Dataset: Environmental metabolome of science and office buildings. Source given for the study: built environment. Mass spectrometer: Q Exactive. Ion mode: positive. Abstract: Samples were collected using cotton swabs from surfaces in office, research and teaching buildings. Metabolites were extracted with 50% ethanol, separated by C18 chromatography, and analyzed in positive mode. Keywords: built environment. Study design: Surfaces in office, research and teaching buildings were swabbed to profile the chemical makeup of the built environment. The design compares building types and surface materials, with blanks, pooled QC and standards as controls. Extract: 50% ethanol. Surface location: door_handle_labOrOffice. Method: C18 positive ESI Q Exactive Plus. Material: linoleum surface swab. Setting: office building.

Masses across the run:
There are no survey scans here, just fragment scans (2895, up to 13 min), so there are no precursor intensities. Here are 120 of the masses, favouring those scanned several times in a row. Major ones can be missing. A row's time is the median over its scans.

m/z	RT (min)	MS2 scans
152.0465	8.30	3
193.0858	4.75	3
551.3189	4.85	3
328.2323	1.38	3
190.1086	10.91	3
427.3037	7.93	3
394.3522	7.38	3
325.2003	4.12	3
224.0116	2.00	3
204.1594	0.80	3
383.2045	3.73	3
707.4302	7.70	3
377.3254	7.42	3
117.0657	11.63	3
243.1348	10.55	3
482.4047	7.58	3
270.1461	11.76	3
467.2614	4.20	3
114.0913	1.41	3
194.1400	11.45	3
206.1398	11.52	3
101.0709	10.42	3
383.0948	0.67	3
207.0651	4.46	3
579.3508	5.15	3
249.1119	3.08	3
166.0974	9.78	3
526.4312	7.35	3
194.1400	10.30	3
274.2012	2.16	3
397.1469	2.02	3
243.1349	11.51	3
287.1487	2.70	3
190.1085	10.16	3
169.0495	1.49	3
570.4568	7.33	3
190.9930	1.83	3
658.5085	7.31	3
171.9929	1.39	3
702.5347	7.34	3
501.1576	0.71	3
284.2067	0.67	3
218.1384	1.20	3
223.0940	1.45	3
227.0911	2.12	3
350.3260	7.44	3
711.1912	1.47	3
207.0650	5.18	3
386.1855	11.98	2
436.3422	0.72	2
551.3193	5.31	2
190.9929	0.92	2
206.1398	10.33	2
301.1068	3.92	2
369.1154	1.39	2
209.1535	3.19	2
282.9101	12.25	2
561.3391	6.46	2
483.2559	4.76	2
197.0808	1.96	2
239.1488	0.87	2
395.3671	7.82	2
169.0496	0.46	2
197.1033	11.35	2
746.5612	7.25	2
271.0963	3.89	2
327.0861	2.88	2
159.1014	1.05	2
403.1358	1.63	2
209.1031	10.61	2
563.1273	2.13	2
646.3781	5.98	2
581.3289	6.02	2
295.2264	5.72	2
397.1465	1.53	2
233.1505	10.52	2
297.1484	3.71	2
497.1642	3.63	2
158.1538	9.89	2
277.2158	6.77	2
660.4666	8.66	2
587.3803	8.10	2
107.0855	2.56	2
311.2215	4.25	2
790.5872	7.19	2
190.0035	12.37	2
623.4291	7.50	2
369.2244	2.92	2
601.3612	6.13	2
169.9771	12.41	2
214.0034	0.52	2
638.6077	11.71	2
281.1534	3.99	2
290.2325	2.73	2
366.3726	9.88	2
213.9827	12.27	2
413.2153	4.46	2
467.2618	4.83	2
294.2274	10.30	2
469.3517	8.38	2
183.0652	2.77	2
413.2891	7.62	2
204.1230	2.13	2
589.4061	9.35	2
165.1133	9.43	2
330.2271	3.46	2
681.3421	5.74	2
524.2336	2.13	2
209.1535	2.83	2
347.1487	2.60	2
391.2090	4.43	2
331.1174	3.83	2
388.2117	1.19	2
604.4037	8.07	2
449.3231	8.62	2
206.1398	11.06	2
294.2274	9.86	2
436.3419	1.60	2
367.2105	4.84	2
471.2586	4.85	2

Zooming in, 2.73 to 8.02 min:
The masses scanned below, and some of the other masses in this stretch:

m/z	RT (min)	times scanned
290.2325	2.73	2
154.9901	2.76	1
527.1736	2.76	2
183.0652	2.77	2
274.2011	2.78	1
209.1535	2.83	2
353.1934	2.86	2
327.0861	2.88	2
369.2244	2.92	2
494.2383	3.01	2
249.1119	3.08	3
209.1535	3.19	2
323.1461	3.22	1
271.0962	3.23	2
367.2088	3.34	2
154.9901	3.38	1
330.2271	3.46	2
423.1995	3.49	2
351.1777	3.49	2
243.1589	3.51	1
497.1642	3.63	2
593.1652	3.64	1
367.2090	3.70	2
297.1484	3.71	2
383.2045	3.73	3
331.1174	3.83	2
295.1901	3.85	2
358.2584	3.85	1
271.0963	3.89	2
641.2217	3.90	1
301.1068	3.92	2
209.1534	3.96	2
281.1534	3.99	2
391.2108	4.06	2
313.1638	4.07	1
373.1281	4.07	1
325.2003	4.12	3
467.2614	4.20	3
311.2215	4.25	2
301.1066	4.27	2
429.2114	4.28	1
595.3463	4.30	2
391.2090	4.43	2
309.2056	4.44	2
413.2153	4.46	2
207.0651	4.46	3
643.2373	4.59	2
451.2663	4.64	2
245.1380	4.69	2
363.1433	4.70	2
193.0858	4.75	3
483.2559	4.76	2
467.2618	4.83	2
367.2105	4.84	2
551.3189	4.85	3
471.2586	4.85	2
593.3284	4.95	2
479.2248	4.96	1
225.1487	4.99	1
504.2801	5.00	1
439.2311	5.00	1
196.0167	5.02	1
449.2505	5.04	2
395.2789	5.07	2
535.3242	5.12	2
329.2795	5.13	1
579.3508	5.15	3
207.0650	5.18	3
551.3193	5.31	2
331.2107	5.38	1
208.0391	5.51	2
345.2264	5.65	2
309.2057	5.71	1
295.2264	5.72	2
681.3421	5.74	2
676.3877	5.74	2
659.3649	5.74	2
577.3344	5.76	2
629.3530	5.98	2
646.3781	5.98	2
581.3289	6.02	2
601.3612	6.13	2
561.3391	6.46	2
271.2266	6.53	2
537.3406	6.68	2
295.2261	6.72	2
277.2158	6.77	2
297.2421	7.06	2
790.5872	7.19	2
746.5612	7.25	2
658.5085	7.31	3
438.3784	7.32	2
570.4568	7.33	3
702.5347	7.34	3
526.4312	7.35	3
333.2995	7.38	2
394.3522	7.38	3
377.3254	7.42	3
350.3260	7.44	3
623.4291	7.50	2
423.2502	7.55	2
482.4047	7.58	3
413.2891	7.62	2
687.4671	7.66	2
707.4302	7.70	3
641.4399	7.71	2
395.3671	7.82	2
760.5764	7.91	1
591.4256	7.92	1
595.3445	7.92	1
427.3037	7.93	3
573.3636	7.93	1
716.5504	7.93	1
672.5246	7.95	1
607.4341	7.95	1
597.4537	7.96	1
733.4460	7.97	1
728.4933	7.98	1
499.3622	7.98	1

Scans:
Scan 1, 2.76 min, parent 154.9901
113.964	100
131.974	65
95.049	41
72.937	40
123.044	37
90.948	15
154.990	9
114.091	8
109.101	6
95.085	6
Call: Reads as iron adduct ion (FeC4H7N2O+).

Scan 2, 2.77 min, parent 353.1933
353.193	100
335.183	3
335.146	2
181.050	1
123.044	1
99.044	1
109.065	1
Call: Tentative composition C17H30NaO6+.
Peaks: 99.044 = C5H7O2+; 109.065 = C7H9O+; 123.044 = C7H7O2+; 181.050 = C9H9O4+; 335.183 = C17H28NaO5+ (H2O lost); 353.193 = C17H30NaO6+ (precursor)

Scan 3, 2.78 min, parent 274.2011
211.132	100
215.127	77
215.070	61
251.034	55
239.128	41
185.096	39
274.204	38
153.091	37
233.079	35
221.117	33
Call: Tentative composition C14H28NO4+.
Peaks: 211.132 = C12H19O3+; 215.127 = C11H19O4+ (C3H9N lost); 274.204 = C14H28NO4+ (precursor)

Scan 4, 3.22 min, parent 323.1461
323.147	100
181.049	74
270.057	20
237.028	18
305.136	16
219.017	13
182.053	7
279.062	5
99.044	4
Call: Ion C15H24NaO6+, likely [M+Na]+ of C15H24O6; structure open.
Peaks: 99.044 = C5H7O2+; 181.049 = C9H9O4+; 305.136 = C15H22NaO5+ (H2O lost); 323.147 = C15H24NaO6+ (precursor)

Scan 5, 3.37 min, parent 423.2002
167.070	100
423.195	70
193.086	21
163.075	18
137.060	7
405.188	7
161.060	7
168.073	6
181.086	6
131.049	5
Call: Candidate ion formulas, none certain: C22H31O8+ 0.86. Assuming C22H31O8+: assigned product ions: 193.086 C11H13O3+, 181.086 C10H13O3+, 167.070 C9H11O3+, 163.075 C10H11O2+, 161.060 C10H9O2+, 137.060 C8H9O2+, 131.049 C9H7O+. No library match.

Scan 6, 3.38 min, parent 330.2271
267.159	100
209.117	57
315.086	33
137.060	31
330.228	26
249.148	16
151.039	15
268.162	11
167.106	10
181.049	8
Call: Ion C17H32NO5+, likely [M+NH4]+ of C17H28O5; structure open.
Possible structures for C17H28O5 [M+NH4]+ (probability): Arteether, CCOC1OC2OC3(C)CCC4C(C)CCC(C1C)C24OO3, p=23%; other, p=77%
Peaks: 137.060 = C8H9O2+; 151.039 = C8H7O3+; 167.106 = C10H15O2+; 181.049 = C9H9O4+; 249.148 = C15H21O3+; 267.159 = C15H23O4+; 330.228 = C17H32NO5+ (precursor)

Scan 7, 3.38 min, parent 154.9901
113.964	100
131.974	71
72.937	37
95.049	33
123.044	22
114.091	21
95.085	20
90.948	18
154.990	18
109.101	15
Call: Reads as iron adduct ion (FeC4H7N2O+).

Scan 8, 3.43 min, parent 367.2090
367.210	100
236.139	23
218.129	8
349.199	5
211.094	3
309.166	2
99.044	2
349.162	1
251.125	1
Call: The ion is C18H32NaO6+.

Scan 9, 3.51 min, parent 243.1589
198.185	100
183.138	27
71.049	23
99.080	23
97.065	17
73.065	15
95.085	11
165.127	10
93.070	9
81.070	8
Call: Ion C13H23O4+, likely [M+H]+ of C13H22O4; structure open.
Peaks: 71.049 = C4H7O+; 73.065 = C4H9O+; 81.070 = C6H9+; 93.070 = C7H9+; 95.085 = C7H11+; 97.065 = C6H9O+; 99.080 = C6H11O+; 165.127 = C11H17O+ (C2H6O3 lost); 183.138 = C11H19O2+ (C2H4O2 lost)

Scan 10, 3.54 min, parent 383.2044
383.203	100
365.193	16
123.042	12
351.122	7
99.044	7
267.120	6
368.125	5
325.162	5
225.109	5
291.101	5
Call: Ion C18H32NaO7+, likely [M+Na]+ of C18H32O7; structure open.
Peaks: 99.044 = C5H7O2+; 123.042 = C5H8NaO2+; 225.109 = C10H18NaO4+; 267.120 = C12H20NaO5+; 325.162 = C15H26NaO6+ (C3H6O lost); 365.193 = C18H30NaO6+ (H2O lost); 383.203 = C18H32NaO7+ (precursor)

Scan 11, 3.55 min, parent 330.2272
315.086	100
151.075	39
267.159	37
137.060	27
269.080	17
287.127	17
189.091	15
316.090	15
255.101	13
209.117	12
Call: Ion C17H32NO5+, likely [M+NH4]+ of C17H28O5; structure open.

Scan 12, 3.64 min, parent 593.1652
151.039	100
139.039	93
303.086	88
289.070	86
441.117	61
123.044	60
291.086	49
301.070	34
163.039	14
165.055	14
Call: Ion C31H29O12+, likely [M+H]+ of C31H28O12; structure open.
Possible structures for C31H28O12 [M+H]+ (probability): 8,8'-Methylenebiscatechin, Oc1ccc(C2Oc3c(Cc4c(O)cc(O)c5c4OC(c4ccc(O)c(O)c4)C(O)C5)c(O)cc(O)c3CC2O)cc1O, p=10%; Oc1ccc(C2Oc3cc(O)c(Cc4c(O)cc(O)c5c4OC(c4ccc(O)c(O)c4)C(O)C5)c(O)c3CC2O)cc1O, p=9%; Oc1ccc(C2Oc3cc(O)c(Cc4c(O)cc5c(c4O)CC(O)C(c4ccc(O)c(O)c4)O5)c(O)c3CC2O)cc1O, p=8%; other, p=73%
Peaks: 123.044 = C7H7O2+; 139.039 = C7H7O3+; 151.039 = C8H7O3+; 163.039 = C9H7O3+; 165.055 = C9H9O3+; 289.070 = C15H13O6+; 291.086 = C15H15O6+; 301.070 = C16H13O6+; 303.086 = C16H15O6+; 441.117 = C23H21O9+

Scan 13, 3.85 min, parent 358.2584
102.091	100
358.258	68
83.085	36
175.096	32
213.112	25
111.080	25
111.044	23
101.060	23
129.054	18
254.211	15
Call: Tentative composition C19H36NO5+.
Peaks: 83.085 = C6H11+; 101.060 = C5H9O2+; 102.091 = C5H12NO+; 111.044 = C6H7O2+; 111.080 = C7H11O+; 129.054 = C6H9O3+; 175.096 = C8H15O4+; 213.112 = C11H17O4+; 254.211 = C15H28NO2+; 358.258 = C19H36NO5+ (precursor)

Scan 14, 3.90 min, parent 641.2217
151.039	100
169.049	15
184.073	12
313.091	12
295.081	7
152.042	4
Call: The ion is C33H37O13+.
Peaks: 151.039 = C8H7O3+; 169.049 = C8H9O4+; 295.081 = C14H15O7+; 313.091 = C14H17O8+

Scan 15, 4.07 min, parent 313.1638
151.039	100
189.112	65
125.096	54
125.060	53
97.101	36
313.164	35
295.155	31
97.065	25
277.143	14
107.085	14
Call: The ion is C16H25O6+.
Peaks: 97.065 = C6H9O+; 97.101 = C7H13+; 107.085 = C8H11+; 125.060 = C7H9O2+; 151.039 = C8H7O3+; 189.112 = C9H17O4+; 277.143 = C16H21O4+ (2 H2O lost); 295.155 = C16H23O5+ (H2O lost); 313.164 = C16H25O6+ (precursor)

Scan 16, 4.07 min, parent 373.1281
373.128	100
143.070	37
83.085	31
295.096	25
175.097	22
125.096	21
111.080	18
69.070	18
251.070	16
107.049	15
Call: Tentative composition C20H21O7+.
Peaks: 69.070 = C5H9+; 83.085 = C6H11+; 107.049 = C7H7O+; 111.080 = C7H11O+; 143.070 = C7H11O3+; 175.097 = C8H15O4+; 251.070 = C16H11O3+; 295.096 = C18H15O4+ (C2H6O3 lost); 373.128 = C20H21O7+ (precursor)

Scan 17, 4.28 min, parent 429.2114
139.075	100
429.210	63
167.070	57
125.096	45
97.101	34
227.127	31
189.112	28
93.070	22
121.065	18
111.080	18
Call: The ion is C21H33O9+.
Peaks: 93.070 = C7H9+; 97.101 = C7H13+; 111.080 = C7H11O+; 121.065 = C8H9O+; 139.075 = C8H11O2+; 167.070 = C9H11O3+; 189.112 = C9H17O4+; 227.127 = C12H19O4+; 429.210 = C21H33O9+ (precursor)

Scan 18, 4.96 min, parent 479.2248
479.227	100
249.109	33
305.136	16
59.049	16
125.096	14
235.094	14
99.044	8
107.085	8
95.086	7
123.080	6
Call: Ion C23H36NaO9+, likely [M+Na]+ of C23H36O9; structure open. A better scan would help confirm this.
Peaks: 59.049 = C3H7O+; 95.086 = C7H11+; 99.044 = C5H7O2+; 107.085 = C8H11+; 123.080 = C8H11O+; 235.094 = C11H16NaO4+; 249.109 = C12H18NaO4+; 305.136 = C15H22NaO5+; 479.227 = C23H36NaO9+ (precursor)

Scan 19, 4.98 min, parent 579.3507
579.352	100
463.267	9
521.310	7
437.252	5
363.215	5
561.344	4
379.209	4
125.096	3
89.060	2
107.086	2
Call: Fragments with one fitting formula: 107.086 C8H11+, 89.060 C4H9O2+. Commonly read as 89.060 (polyethylene glycol unit), though other structures fit. Formula: undetermined. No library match.

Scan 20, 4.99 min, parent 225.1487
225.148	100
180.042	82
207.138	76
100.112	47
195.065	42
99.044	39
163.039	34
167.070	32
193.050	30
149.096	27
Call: Ion C13H21O3+, likely [M+H]+ of C13H20O3; structure open.
Peaks: 99.044 = C5H7O2+; 149.096 = C10H13O+ (C3H8O2 lost); 167.070 = C9H11O3+ (C4H10 lost); 207.138 = C13H19O2+ (H2O lost); 225.148 = C13H21O3+ (precursor)

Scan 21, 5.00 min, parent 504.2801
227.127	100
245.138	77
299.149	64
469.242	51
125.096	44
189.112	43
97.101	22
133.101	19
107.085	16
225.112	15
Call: Tentative composition C24H42NO10+.
Peaks: 97.101 = C7H13+; 107.085 = C8H11+; 133.101 = C10H13+; 189.112 = C9H17O4+; 225.112 = C12H17O4+; 227.127 = C12H19O4+; 245.138 = C12H21O5+; 299.149 = C15H23O6+; 469.242 = C24H37O9+ (H2O + NH3 lost)

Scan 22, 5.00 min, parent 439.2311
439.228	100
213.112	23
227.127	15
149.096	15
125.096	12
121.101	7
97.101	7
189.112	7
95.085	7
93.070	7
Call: Tentative composition C21H36NaO8+. A better scan would help confirm this.
Peaks: 93.070 = C7H9+; 95.085 = C7H11+; 97.101 = C7H13+; 149.096 = C10H13O+; 189.112 = C9H17O4+; 213.112 = C11H17O4+; 227.127 = C12H19O4+; 439.228 = C21H36NaO8+ (precursor)

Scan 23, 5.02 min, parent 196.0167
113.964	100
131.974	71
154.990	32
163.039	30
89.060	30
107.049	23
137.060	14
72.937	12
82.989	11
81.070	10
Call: Reads as iron adduct ion (FeC6H10N3O+).

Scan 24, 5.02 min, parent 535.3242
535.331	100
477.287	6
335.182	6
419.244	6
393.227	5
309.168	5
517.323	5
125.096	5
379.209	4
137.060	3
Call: Fragments with one fitting formula: 137.060 C8H9O2+. Formula: undetermined. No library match.

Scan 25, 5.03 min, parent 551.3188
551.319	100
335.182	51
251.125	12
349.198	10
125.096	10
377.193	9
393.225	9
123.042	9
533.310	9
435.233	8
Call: Tentative composition C28H48NaO9+.
Peaks: 123.042 = C5H8NaO2+; 251.125 = C12H20NaO4+; 335.182 = C17H28NaO5+; 349.198 = C18H30NaO5+; 377.193 = C19H30NaO6+; 393.225 = C20H34NaO6+; 435.233 = C22H36NaO7+; 551.319 = C28H48NaO9+ (precursor)

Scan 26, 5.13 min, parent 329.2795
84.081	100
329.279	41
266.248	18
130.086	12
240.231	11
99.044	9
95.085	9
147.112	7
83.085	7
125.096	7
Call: Ion C18H37N2O3+, likely [M+H]+ of C18H36N2O3; structure open.
Possible structures for C18H36N2O3 [M+H]+ (probability): Lauroyl Lysine, CCCCCCCCCCCC(=O)NCCCCC(N)C(=O)O, p=26%; Lys-C12:0, CCCCCCCCCCCC(=O)NC(CCCCN)C(=O)O, p=8%; other, p=66%
Peaks: 83.085 = C6H11+; 84.081 = C5H10N+; 95.085 = C7H11+; 99.044 = C5H7O2+; 130.086 = C6H12NO2+; 147.112 = C6H15N2O2+; 240.231 = C15H30NO+ (C3H7NO2 lost); 266.248 = C17H32NO+ (CH5NO2 lost); 329.279 = C18H37N2O3+ (precursor)

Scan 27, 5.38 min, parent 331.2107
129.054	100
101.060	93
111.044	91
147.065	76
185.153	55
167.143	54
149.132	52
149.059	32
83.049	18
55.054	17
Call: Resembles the [M+H]+ spectrum of 3-hydroxyundecanoyl glutamic acid (CCCCCCCCC(O)CC(=O)NC(CCC(=O)O)C(=O)O, m/z 332.2068); the precursor differs by +CH -N. Ion C17H31O6+, neutral C17H30O6. The formula is firmer than the structure.
Peaks: 55.054 = C4H7+; 83.049 = C5H7O+; 101.060 = C5H9O2+; 129.054 = C6H9O3+; 147.065 = C6H11O4+; 149.132 = C11H17+; 167.143 = C11H19O+

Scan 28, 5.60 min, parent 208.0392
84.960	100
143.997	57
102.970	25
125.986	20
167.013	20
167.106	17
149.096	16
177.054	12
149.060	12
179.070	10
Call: Reads as inorganic or metal-containing ion. A better scan would help confirm this.

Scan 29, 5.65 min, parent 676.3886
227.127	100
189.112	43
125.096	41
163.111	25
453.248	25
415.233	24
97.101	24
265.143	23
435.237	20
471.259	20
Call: Fragments with one fitting formula: 163.111 C11H15O+, 97.101 C7H13+. Candidate ion formulas, none certain: C33H58NO13+ 0.35. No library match.

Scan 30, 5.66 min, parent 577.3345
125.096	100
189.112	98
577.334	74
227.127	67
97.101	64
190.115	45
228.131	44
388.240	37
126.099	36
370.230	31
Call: Ion C30H50NaO9+, likely [M+Na]+ of C30H50O9; structure open. A better scan would help confirm this.
Peaks: 97.101 = C7H13+; 189.112 = C9H17O4+; 227.127 = C12H19O4+; 577.334 = C30H50NaO9+ (precursor)

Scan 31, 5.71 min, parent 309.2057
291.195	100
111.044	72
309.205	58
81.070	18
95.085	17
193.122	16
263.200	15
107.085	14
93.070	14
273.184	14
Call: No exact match. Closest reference: FA 18:3;O2 ([M+H-H2O]+ 293.2111), shifted by +15.9949 (+O). Ion formula C18H29O4+. The link is tentative.
Peaks: 81.070 = C6H9+; 93.070 = C7H9+; 95.085 = C7H11+; 107.085 = C8H11+; 111.044 = C6H7O2+; 193.122 = C12H17O2+; 291.195 = C18H27O3+ (H2O lost); 309.205 = C18H29O4+ (precursor)

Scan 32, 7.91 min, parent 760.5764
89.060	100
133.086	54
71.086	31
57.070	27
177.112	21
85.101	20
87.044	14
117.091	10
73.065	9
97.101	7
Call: [M+NH4]+ of C38H78O13; a weak lead is CCCCCCCCCCCCCCOCCOCCOCCOCCOCCOCCOCCOCCOCCOCCOCCOCCO or something close to it.
Peaks: 57.070 = C4H9+; 71.086 = C5H11+; 73.065 = C4H9O+; 85.101 = C6H13+; 87.044 = C4H7O2+; 89.060 = C4H9O2+; 97.101 = C7H13+; 117.091 = C6H13O2+; 133.086 = C6H13O3+; 177.112 = C8H17O4+

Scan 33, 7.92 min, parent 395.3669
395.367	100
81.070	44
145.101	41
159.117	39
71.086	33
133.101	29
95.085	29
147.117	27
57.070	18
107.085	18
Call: Ion C29H47+, likely [M+H-2H2O]+ of C29H50O2; structure open.
Peaks: 57.070 = C4H9+; 71.086 = C5H11+; 81.070 = C6H9+; 95.085 = C7H11+; 107.085 = C8H11+; 133.101 = C10H13+; 145.101 = C11H13+; 147.117 = C11H15+; 159.117 = C12H15+; 395.367 = C29H47+ (precursor)

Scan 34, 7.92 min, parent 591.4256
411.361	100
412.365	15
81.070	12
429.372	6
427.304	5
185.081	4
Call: [M+H]+ of C35H58O7; a weak lead is CCC(CCC(C)C1CCC2C3C(=O)C=C4CC(OC5OC(CO)C(O)C(O)C5O)CCC4(C)C3CCC12C)C(C)C or something close to it.
Peaks: 81.070 = C6H9+; 185.081 = C9H13O4+; 411.361 = C29H47O+; 427.304 = C24H43O6+; 429.372 = C29H49O2+

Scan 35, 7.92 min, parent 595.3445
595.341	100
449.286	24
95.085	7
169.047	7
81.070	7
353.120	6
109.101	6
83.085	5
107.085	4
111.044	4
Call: Losses from the precursor: C6H10O4 to 449.286. Fragments with one fitting formula: 111.044 C6H7O2+, 109.101 C8H13+, 107.085 C8H11+, 95.085 C7H11+, 83.085 C6H11+, 81.070 C6H9+. Formula: undetermined. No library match.

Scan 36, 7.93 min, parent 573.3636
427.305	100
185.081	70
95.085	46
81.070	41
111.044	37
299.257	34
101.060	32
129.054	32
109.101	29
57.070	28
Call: Tentative composition C30H53O10+. A better scan would help confirm this.
Peaks: 57.070 = C4H9+; 81.070 = C6H9+; 95.085 = C7H11+; 101.060 = C5H9O2+; 109.101 = C8H13+; 111.044 = C6H7O2+; 129.054 = C6H9O3+; 185.081 = C9H13O4+; 427.305 = C24H43O6+

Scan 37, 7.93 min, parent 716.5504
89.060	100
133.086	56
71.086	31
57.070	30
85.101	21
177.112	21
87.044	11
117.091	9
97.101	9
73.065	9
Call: [M+NH4]+ of C36H74O12; a weak lead is CCCCCCCCCCCCCCOCCOCCOCCOCCOCCOCCOCCOCCOCCOCCOCCO or something close to it.
Peaks: 57.070 = C4H9+; 71.086 = C5H11+; 73.065 = C4H9O+; 85.101 = C6H13+; 87.044 = C4H7O2+; 89.060 = C4H9O2+; 97.101 = C7H13+; 117.091 = C6H13O2+; 133.086 = C6H13O3+; 177.112 = C8H17O4+

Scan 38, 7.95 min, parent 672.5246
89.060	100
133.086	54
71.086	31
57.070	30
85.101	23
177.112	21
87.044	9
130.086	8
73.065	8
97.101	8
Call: [M+NH4]+ of C34H70O11; a weak lead is CCCCCCCCCCCCCCOCCOCCOCCOCCOCCOCCOCCOCCOCCOCCO or something close to it. Likely class: Organooxygen compounds.
Peaks: 57.070 = C4H9+; 71.086 = C5H11+; 73.065 = C4H9O+; 85.101 = C6H13+; 87.044 = C4H7O2+; 89.060 = C4H9O2+; 97.101 = C7H13+; 133.086 = C6H13O3+; 177.112 = C8H17O4+

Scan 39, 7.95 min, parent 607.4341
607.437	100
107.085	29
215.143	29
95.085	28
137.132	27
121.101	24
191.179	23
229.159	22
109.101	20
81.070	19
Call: Tentative composition C39H59O5+. Another ion of the same compound would help confirm this.
Peaks: 81.070 = C6H9+; 95.085 = C7H11+; 107.085 = C8H11+; 109.101 = C8H13+; 137.132 = C10H17+; 191.179 = C14H23+; 215.143 = C15H19O+; 229.159 = C16H21O+; 607.437 = C39H59O5+ (precursor)

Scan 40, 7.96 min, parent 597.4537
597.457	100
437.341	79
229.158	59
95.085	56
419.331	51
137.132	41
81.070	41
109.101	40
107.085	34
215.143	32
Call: Fragments with one fitting formula: 137.132 C10H17+, 109.101 C8H13+, 107.085 C8H11+, 95.085 C7H11+, 81.070 C6H9+. Candidate ion formulas, none certain: C37H62N2O2P+ 0.10. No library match.

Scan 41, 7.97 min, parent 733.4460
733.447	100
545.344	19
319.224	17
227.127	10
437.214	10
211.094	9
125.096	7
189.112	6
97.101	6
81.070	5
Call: Tentative composition C39H66NaO11+.
Peaks: 81.070 = C6H9+; 97.101 = C7H13+; 189.112 = C9H17O4+; 211.094 = C9H16NaO4+; 227.127 = C12H19O4+; 319.224 = C18H32NaO3+; 437.214 = C21H34NaO8+; 545.344 = C30H50NaO7+; 733.447 = C39H66NaO11+ (precursor)

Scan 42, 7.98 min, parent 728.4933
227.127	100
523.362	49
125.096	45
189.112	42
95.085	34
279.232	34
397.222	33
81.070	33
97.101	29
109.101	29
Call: Tentative composition C39H70NO11+.
Peaks: 81.070 = C6H9+; 95.085 = C7H11+; 97.101 = C7H13+; 109.101 = C8H13+; 189.112 = C9H17O4+; 227.127 = C12H19O4+; 279.232 = C18H31O2+; 397.222 = C21H33O7+; 523.362 = C30H51O7+

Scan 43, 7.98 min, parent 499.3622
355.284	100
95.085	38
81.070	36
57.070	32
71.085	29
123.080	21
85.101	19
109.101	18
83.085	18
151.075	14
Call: Tentative composition C28H51O7+. Another ion of the same compound would help confirm this.
Peaks: 57.070 = C4H9+; 71.085 = C5H11+; 81.070 = C6H9+; 83.085 = C6H11+; 85.101 = C6H13+; 95.085 = C7H11+; 109.101 = C8H13+; 123.080 = C8H11O+; 151.075 = C9H11O2+; 355.284 = C21H39O4+

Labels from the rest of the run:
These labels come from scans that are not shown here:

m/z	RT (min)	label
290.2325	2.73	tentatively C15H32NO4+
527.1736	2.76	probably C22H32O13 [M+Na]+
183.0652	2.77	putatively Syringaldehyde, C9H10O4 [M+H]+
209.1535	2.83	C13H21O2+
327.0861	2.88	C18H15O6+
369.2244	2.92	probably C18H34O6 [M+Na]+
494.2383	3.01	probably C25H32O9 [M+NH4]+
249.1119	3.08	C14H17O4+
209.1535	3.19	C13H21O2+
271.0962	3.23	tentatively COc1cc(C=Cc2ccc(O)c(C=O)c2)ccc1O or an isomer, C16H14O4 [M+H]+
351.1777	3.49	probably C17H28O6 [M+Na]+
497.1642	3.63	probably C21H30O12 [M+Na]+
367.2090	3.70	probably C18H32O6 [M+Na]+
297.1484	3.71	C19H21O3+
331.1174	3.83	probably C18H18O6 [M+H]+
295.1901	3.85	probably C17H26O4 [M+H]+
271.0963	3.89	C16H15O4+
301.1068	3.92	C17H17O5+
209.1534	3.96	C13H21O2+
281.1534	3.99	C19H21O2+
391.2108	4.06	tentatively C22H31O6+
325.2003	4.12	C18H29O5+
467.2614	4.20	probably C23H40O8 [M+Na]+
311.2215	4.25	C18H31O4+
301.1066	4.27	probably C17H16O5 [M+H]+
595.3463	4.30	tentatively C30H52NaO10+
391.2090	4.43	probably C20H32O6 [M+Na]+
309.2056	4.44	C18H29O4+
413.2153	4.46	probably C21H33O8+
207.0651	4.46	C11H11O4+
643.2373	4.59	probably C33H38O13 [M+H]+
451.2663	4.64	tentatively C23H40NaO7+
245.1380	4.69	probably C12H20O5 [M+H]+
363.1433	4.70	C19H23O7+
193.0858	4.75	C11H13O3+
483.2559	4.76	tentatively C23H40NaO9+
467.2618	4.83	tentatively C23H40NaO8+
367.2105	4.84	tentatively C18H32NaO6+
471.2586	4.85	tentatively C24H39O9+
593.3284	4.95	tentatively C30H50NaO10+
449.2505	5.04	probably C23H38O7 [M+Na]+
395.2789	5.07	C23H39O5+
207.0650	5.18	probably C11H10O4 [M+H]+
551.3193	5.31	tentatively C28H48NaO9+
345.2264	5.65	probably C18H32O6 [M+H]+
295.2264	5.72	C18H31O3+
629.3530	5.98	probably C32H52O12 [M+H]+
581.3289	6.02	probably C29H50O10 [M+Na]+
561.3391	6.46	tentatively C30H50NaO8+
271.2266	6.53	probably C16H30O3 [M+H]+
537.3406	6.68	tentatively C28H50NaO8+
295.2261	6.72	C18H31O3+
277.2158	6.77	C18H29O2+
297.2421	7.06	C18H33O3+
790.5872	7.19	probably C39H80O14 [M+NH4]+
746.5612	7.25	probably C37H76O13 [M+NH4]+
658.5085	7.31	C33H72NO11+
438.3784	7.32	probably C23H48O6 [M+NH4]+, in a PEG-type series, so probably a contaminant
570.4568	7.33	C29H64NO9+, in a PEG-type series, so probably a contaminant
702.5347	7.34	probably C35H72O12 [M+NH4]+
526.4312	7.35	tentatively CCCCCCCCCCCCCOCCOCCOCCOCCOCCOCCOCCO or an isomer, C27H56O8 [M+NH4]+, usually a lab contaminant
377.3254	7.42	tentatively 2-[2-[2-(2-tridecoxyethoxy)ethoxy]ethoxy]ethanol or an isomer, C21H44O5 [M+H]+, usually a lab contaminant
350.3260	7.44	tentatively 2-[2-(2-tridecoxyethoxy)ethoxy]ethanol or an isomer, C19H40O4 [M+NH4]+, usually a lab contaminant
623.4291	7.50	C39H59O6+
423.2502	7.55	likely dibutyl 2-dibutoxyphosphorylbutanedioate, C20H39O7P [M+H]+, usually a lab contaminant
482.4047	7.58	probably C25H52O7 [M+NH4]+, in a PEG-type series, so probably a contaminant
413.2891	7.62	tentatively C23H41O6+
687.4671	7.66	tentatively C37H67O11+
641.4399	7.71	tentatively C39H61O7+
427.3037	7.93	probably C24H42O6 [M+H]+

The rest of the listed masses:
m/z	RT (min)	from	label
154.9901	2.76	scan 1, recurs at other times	probably an iron adduct ion (perhaps background, or a peak's tail)
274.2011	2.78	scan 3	tentatively C14H28NO4+
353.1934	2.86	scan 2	tentatively C17H30NaO6+
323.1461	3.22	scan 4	probably C15H24O6 [M+Na]+
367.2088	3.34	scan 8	probably C18H32NaO6+
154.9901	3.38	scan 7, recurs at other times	probably an iron adduct ion (perhaps background, or a peak's tail)
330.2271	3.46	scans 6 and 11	probably C17H28O5 [M+NH4]+
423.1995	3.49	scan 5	unknown
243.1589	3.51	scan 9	probably C13H22O4 [M+H]+
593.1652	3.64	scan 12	probably C31H28O12 [M+H]+
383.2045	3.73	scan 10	probably C18H32O7 [M+Na]+
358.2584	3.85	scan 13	tentatively C19H36NO5+
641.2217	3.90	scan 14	C33H37O13+
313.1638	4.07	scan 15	C16H25O6+
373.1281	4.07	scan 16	tentatively C20H21O7+
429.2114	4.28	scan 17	C21H33O9+
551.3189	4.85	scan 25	tentatively C28H48NaO9+
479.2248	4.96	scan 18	probably C23H36O9 [M+Na]+
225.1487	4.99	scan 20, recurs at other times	probably C13H20O3 [M+H]+ (perhaps background, or a peak's tail)
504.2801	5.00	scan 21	tentatively C24H42NO10+
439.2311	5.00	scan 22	tentatively C21H36NaO8+
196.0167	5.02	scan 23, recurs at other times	probably an iron adduct ion (perhaps background, or a peak's tail)
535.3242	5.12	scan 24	unknown
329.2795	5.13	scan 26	probably C18H36N2O3 [M+H]+
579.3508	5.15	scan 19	unknown
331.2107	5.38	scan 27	probably C17H30O6 [M+H]+
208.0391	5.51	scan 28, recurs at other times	probably an inorganic or metal-containing ion (perhaps background, or a peak's tail)
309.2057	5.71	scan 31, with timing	probably [M+H-2H2O]+ of the molecule that gives 345.2264 (C18H32O6)
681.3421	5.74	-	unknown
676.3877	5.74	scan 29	unknown
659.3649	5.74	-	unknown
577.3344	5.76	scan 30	probably C30H50O9 [M+Na]+
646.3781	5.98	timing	probably [M+NH4]+ of the molecule that gives 629.3530 (C32H52O12)
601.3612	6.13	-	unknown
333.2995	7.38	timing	probably [M+H]+ of the molecule that gives 350.3260 (tentatively 2-[2-(2-tridecoxyethoxy)ethoxy]ethanol or an isomer), usually a lab contaminant
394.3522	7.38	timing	probably [M+NH4]+ of the molecule that gives 377.3254 (C21H44O5), usually a lab contaminant
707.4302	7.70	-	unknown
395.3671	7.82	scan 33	probably C29H50O2 [M+H-2H2O]+
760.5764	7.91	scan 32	tentatively CCCCCCCCCCCCCCOCCOCCOCCOCCOCCOCCOCCOCCOCCOCCOCCOCCO or an isomer, C38H78O13 [M+NH4]+, usually a lab contaminant
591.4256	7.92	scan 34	tentatively CCC(CCC(C)C1CCC2C3C(=O)C=C4CC(OC5OC(CO)C(O)C(O)C5O)CCC4(C)C3CCC12C)C(C)C or an isomer, C35H58O7 [M+H]+
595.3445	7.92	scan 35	unknown
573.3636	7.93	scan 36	tentatively C30H53O10+
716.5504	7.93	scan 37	tentatively CCCCCCCCCCCCCCOCCOCCOCCOCCOCCOCCOCCOCCOCCOCCOCCO or an isomer, C36H74O12 [M+NH4]+, usually a lab contaminant
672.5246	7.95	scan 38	tentatively CCCCCCCCCCCCCCOCCOCCOCCOCCOCCOCCOCCOCCOCCOCCO or an isomer, C34H70O11 [M+NH4]+, usually a lab contaminant
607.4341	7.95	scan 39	tentatively C39H59O5+
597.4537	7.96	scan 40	unknown
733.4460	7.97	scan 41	tentatively C39H66NaO11+
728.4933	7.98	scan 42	tentatively C39H70NO11+
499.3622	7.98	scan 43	tentatively C28H51O7+

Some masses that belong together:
- At 5.65 min, 2 masses probably come from one molecule, C18H32O6: 345.2264 [M+H]+ and 309.2057 [M+H-2H2O]+.
- At 5.98 min, 2 masses probably come from one molecule, C32H52O12: 629.3530 [M+H]+ and 646.3781 [M+NH4]+.
- At 7.42 min, 2 masses probably come from one molecule, tentatively 2-[2-[2-(2-tridecoxyethoxy)ethoxy]ethoxy]ethanol or an isomer (C21H44O5), usually a lab contaminant: 377.3254 [M+H]+ and 394.3522 [M+NH4]+.
- At 7.44 min, 2 masses probably come from one molecule, tentatively 2-[2-(2-tridecoxyethoxy)ethoxy]ethanol or an isomer (C19H40O4), usually a lab contaminant: 350.3260 [M+NH4]+ and 333.2995 [M+H]+.